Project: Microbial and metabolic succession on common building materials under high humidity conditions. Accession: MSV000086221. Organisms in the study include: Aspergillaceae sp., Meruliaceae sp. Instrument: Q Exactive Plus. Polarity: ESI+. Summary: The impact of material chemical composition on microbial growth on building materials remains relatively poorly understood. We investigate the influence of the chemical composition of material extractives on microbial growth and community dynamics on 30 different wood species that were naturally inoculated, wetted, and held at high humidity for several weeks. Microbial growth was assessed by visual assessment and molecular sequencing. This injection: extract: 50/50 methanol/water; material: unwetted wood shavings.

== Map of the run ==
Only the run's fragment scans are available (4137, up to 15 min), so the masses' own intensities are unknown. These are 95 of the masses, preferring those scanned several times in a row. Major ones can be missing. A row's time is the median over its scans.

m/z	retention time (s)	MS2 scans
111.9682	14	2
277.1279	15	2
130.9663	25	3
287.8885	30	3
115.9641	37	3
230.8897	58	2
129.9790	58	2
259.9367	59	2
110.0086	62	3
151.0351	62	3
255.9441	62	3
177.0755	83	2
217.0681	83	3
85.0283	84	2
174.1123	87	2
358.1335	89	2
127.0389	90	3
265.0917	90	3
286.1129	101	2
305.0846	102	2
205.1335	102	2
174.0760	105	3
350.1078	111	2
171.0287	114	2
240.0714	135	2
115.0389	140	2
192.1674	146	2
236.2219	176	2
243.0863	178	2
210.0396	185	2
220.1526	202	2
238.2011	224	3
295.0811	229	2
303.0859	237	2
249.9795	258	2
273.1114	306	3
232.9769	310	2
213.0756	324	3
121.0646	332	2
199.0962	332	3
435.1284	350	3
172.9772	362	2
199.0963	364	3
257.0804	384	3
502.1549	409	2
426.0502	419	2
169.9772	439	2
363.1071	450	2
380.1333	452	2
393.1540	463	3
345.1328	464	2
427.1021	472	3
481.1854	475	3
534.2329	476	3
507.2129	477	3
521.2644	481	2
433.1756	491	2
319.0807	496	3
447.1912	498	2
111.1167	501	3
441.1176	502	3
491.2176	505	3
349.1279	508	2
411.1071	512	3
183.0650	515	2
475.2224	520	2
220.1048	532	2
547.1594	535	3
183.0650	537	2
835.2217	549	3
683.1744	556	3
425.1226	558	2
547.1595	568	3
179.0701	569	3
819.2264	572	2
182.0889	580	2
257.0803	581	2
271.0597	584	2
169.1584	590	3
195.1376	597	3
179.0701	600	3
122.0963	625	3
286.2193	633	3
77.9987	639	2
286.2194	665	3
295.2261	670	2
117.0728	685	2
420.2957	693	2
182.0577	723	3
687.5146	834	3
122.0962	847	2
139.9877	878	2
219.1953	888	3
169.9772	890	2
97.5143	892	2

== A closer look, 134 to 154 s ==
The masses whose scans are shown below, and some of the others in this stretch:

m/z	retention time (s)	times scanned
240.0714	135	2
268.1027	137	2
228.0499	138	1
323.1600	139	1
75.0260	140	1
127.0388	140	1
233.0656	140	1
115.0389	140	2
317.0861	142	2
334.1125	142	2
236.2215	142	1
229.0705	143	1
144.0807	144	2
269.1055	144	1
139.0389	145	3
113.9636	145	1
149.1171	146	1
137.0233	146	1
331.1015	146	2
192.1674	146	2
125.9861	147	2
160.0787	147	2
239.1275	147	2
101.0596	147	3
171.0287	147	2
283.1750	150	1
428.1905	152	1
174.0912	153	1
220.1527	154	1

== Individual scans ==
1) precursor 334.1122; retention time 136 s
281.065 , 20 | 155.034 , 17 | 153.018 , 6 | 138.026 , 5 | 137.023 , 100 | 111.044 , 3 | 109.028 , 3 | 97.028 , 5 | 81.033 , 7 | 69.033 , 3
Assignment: Likely formula C13H16O9 ([M+NH4]+, ion C13H20NO9+).
Fragment ions:
  281.065: C13H13O7+ loss of 2 H2O + NH3
  155.034: C7H7O4+
  153.018: C7H5O4+
  137.023: C7H5O3+
  97.028: C5H5O2+
  81.033: C5H5O+

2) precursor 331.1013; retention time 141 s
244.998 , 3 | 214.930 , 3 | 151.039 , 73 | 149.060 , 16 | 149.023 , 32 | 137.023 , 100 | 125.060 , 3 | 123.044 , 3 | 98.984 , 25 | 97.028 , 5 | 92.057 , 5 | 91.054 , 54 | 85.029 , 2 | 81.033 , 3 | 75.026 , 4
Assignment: Best ion formula, uncertain: C14H19O9+.
Fragment ions:
  151.039: C8H7O3+
  149.060: C9H9O2+
  149.023: C8H5O3+
  137.023: C7H5O3+
  97.028: C5H5O2+
  91.054: C7H7+

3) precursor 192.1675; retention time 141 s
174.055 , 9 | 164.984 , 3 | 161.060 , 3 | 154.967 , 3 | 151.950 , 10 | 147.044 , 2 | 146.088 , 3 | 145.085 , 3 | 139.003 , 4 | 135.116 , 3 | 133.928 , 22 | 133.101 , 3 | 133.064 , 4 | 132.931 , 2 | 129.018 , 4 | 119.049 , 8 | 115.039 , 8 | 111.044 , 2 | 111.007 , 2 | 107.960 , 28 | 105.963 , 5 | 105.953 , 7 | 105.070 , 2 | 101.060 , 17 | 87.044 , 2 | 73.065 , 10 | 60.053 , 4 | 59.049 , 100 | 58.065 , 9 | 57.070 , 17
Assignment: Likely formula C10H22O3 ([M+H]+, ion C10H23O3+). Likely class: Organooxygen compounds. The selected precursor is its M+1 isotope peak.

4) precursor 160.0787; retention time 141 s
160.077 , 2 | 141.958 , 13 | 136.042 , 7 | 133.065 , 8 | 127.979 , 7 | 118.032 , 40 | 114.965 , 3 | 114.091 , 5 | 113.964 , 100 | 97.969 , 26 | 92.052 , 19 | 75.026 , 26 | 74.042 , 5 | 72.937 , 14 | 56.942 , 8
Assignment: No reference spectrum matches. No formula scored well. Mass differences fit C3H6 to 118.032. By mass alone: 114.091 C6H12NO+.

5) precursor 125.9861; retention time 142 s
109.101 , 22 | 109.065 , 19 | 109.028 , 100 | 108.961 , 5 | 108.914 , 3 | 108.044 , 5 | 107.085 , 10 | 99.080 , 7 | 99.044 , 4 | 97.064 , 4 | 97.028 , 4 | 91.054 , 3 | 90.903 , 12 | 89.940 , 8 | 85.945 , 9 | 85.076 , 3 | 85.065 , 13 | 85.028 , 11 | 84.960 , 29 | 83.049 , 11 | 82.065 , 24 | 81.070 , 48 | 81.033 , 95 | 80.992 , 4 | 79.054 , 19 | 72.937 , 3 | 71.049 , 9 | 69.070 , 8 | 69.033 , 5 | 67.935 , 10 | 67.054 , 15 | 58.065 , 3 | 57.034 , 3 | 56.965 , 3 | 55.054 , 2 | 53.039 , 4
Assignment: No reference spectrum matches. No formula scored well.

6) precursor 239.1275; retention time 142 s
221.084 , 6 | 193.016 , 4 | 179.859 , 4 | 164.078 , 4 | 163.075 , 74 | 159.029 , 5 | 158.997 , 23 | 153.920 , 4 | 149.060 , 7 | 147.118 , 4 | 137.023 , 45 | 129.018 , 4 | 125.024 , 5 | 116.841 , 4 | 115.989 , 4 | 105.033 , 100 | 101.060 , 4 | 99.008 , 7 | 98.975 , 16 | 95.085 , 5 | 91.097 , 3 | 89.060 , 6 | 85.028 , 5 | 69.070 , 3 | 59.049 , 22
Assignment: Likely formula C13H18O4 ([M+H]+, ion C13H19O4+).
Fragment ions:
  163.075: C10H11O2+ loss of C3H8O2
  149.060: C9H9O2+ loss of C4H10O2
  137.023: C7H5O3+
  129.018: C5H5O4+
  125.024: C6H5O3+
  105.033: C7H5O+
  99.008: C4H3O3+
  95.085: C7H11+
  89.060: C4H9O2+
  85.028: C4H5O2+
  59.049: C3H7O+

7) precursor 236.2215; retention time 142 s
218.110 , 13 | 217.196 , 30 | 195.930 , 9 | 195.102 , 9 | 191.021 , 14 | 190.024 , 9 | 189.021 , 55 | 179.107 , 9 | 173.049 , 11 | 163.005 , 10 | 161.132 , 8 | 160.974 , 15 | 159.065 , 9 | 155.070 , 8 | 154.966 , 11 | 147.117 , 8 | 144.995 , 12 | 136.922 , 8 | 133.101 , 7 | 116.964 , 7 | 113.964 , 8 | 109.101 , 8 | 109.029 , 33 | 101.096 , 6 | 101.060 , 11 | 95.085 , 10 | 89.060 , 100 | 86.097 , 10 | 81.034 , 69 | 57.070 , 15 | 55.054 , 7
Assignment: Best ion formula, uncertain: C12H30NO3+.

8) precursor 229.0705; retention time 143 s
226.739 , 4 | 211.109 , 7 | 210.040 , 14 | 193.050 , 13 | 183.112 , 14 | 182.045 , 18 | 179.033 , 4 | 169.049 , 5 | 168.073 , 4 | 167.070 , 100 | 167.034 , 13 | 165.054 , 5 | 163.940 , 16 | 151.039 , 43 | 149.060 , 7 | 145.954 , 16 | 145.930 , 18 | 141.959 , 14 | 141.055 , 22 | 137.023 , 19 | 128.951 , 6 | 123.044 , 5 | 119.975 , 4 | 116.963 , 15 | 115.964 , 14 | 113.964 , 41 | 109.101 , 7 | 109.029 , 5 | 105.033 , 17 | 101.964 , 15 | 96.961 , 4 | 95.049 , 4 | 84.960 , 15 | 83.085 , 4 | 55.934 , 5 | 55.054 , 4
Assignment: Best ion formula, uncertain: C10H13O6+.
Fragment ions:
  193.050: C10H9O4+ loss of 2 H2O
  179.033: C9H7O4+
  169.049: C8H9O4+ loss of C2H4O2
  167.070: C9H11O3+ loss of CH2O3
  167.034: C8H7O4+ loss of C2H6O2
  165.054: C9H9O3+ loss of CH2O2 + H2O
  151.039: C8H7O3+ loss of C2H6O3
  149.060: C9H9O2+ loss of CH4O4
  141.055: C7H9O3+ loss of C3H4O3
  137.023: C7H5O3+ loss of C3H8O3
  123.044: C7H7O2+
  109.029: C6H5O2+
  105.033: C7H5O+
  95.049: C6H7O+
  83.085: C6H11+

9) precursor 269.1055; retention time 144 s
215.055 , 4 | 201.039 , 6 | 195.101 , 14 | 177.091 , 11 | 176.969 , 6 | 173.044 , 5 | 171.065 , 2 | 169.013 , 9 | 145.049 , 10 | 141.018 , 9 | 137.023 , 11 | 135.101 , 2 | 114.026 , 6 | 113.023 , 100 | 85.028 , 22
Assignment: Likely formula C9H14O8 ([M+NH4]+, ion C9H18NO8+). The selected precursor is its M+1 isotope peak.

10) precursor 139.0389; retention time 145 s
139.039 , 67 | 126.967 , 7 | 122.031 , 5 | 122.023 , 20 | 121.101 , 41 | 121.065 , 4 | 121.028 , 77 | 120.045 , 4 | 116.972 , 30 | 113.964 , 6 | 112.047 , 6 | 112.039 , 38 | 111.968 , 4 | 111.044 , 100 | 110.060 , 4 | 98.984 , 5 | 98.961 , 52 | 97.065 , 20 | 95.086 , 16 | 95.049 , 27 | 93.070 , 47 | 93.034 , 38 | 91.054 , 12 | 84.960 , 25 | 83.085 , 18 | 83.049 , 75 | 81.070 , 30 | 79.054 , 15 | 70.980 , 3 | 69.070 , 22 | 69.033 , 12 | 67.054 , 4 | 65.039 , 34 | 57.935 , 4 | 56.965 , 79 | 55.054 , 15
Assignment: Ion formula C7H7O3+; adduct and structure open.

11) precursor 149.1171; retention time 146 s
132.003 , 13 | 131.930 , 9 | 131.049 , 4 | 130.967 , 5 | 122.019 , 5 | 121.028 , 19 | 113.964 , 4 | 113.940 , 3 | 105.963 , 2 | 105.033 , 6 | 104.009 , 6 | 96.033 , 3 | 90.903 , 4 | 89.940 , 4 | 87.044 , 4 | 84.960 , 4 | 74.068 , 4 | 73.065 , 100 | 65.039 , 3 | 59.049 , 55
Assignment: Likely formula C7H16O3 ([M+H]+, ion C7H17O3+). Likely class: Organooxygen compounds.
Fragment ions:
  73.065: C4H9O+ loss of C3H8O2
  59.049: C3H7O+ loss of C4H10O2

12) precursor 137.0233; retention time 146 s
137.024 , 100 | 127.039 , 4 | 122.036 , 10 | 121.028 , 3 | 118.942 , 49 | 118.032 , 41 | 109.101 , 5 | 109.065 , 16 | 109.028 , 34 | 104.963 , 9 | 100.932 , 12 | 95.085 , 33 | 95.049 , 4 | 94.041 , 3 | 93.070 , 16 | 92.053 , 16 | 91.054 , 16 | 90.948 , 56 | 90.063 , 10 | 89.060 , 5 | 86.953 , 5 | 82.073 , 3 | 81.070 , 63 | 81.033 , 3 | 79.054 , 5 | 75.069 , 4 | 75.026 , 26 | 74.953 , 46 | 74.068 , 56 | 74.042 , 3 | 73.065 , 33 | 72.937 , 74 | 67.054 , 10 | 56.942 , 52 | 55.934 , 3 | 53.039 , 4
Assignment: Best ion formula, uncertain: C7H5O3+. Some main peaks are unassigned, so the spectrum may be mixed.

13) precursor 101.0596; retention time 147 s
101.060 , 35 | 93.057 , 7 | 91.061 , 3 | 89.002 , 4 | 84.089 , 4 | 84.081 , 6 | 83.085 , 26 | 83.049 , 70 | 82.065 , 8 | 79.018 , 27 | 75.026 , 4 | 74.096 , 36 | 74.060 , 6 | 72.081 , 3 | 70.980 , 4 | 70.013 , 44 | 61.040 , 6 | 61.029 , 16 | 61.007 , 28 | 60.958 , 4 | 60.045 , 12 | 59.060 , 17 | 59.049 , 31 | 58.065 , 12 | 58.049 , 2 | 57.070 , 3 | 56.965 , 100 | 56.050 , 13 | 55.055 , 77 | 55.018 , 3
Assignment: Likely formula C5H8O2 ([M+H]+, ion C5H9O2+).

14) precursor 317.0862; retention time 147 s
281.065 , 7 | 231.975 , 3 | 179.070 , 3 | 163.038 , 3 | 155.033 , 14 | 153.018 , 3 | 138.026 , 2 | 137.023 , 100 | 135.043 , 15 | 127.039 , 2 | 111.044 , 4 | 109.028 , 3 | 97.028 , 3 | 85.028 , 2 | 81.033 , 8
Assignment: Elutes with scan 1, and the two masses fit one molecule, C13H16O9, as [M+NH4]+ there and [M+H]+ here. So this ion is probably C13H17O9+.
Fragment ions:
  281.065: C13H13O7+ loss of 2 H2O
  155.033: C7H7O4+
  137.023: C7H5O3+
  135.043: C8H7O2+
  111.044: C6H7O2+
  81.033: C5H5O+

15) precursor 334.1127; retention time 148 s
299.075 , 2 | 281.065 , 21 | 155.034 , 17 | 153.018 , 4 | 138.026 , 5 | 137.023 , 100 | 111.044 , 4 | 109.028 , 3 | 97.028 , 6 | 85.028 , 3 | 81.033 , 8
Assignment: Ion formula C13H20NO9+; adduct and structure open.
Fragment ions:
  281.065: C13H13O7+ loss of 2 H2O + NH3
  155.034: C7H7O4+
  137.023: C7H5O3+
  97.028: C5H5O2+
  81.033: C5H5O+

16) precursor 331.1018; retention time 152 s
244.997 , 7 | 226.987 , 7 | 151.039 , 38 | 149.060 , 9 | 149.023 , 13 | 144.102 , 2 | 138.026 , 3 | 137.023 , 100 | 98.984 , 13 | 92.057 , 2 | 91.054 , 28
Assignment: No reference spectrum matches. No formula scored well. Mass differences fit C6H12O6 to 151.039. By mass alone: 91.054 C7H7+.

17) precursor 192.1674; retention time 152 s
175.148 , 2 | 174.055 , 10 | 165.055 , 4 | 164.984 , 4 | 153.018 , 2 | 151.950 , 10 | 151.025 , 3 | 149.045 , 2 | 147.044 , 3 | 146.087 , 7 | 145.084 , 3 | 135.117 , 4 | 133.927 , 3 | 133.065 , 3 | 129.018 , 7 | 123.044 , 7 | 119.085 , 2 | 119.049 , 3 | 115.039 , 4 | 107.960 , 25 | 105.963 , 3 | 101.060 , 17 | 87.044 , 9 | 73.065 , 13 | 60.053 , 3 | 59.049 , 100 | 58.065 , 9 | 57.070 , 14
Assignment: Likely formula C10H22O3 ([M+H]+, ion C10H23O3+). Likely class: Organooxygen compounds. The selected precursor is its M+1 isotope peak.

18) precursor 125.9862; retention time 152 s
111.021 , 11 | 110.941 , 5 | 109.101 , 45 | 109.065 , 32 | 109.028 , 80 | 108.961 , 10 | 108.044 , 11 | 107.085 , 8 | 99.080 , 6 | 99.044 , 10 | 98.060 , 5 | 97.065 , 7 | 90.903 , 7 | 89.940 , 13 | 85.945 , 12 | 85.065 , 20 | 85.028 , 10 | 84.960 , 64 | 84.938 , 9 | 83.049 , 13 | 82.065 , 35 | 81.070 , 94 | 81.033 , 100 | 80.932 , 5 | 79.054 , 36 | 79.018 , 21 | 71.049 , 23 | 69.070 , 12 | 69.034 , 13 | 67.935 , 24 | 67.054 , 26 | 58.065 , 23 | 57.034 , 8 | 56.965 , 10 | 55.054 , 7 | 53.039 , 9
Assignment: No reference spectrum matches. No formula scored well. By mass alone: 79.018 C5H3O+.

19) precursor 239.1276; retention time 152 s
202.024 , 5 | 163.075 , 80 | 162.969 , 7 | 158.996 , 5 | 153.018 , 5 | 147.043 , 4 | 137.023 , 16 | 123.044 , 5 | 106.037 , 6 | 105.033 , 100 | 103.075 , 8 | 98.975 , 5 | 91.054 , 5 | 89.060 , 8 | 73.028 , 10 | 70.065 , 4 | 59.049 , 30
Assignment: Likely formula C13H18O4 ([M+H]+, ion C13H19O4+).
Candidates for C13H18O4 [M+H]+, with the chance of each:
  0.14 2-[2-(2-methoxyethoxy)ethoxy]-1-phenylethanone, COCCOCCOCC(=O)c1ccccc1
  0.09 1-(2-hydroxypropoxy)propan-2-yl benzoate, CC(O)COCC(C)OC(=O)c1ccccc1
  0.77 something else
Fragment ions:
  163.075: C10H11O2+ loss of C3H8O2
  153.018: C7H5O4+ loss of C6H14
  137.023: C7H5O3+
  123.044: C7H7O2+
  105.033: C7H5O+
  103.075: C5H11O2+
  91.054: C7H7+
  89.060: C4H9O2+
  73.028: C3H5O2+
  59.049: C3H7O+

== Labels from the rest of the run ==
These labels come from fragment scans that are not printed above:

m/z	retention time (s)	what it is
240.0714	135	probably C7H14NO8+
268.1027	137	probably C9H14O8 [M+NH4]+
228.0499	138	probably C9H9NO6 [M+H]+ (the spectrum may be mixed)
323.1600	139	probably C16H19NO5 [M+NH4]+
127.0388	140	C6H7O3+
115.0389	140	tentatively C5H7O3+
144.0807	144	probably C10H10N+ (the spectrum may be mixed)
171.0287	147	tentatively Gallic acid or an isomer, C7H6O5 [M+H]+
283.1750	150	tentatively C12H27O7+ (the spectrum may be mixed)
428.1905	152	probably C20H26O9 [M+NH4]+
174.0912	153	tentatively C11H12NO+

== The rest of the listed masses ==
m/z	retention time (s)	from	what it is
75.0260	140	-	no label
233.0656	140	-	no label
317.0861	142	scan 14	probably C13H16O9 [M+H]+
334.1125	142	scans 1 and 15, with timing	probably [M+NH4]+ of the molecule that gives 317.0861 (C13H16O9)
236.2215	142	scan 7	tentatively C12H30NO3+
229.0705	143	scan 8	tentatively C10H13O6+
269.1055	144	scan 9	perhaps an isotope peak of C9H18NO8+
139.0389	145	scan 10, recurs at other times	probably C7H7O3+ (perhaps background, or a peak's tail)
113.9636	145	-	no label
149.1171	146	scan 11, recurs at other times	probably C7H16O3 [M+H]+ (perhaps background, or a peak's tail)
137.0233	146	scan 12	tentatively C7H5O3+ (the spectrum may be mixed)
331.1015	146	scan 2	tentatively C14H19O9+
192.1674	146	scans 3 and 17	perhaps an isotope peak of C10H23O3+
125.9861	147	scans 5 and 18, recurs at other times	no label (perhaps background, or a peak's tail)
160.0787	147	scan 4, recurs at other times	no label (perhaps background, or a peak's tail)
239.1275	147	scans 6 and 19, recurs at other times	probably C13H18O4 [M+H]+ (perhaps background, or a peak's tail)
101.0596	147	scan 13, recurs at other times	probably C5H8O2 [M+H]+ (perhaps background, or a peak's tail)
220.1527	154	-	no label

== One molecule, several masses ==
- At 142 s, 2 masses probably come from one molecule, C13H16O9: 317.0861 [M+H]+ and 334.1125 [M+NH4]+.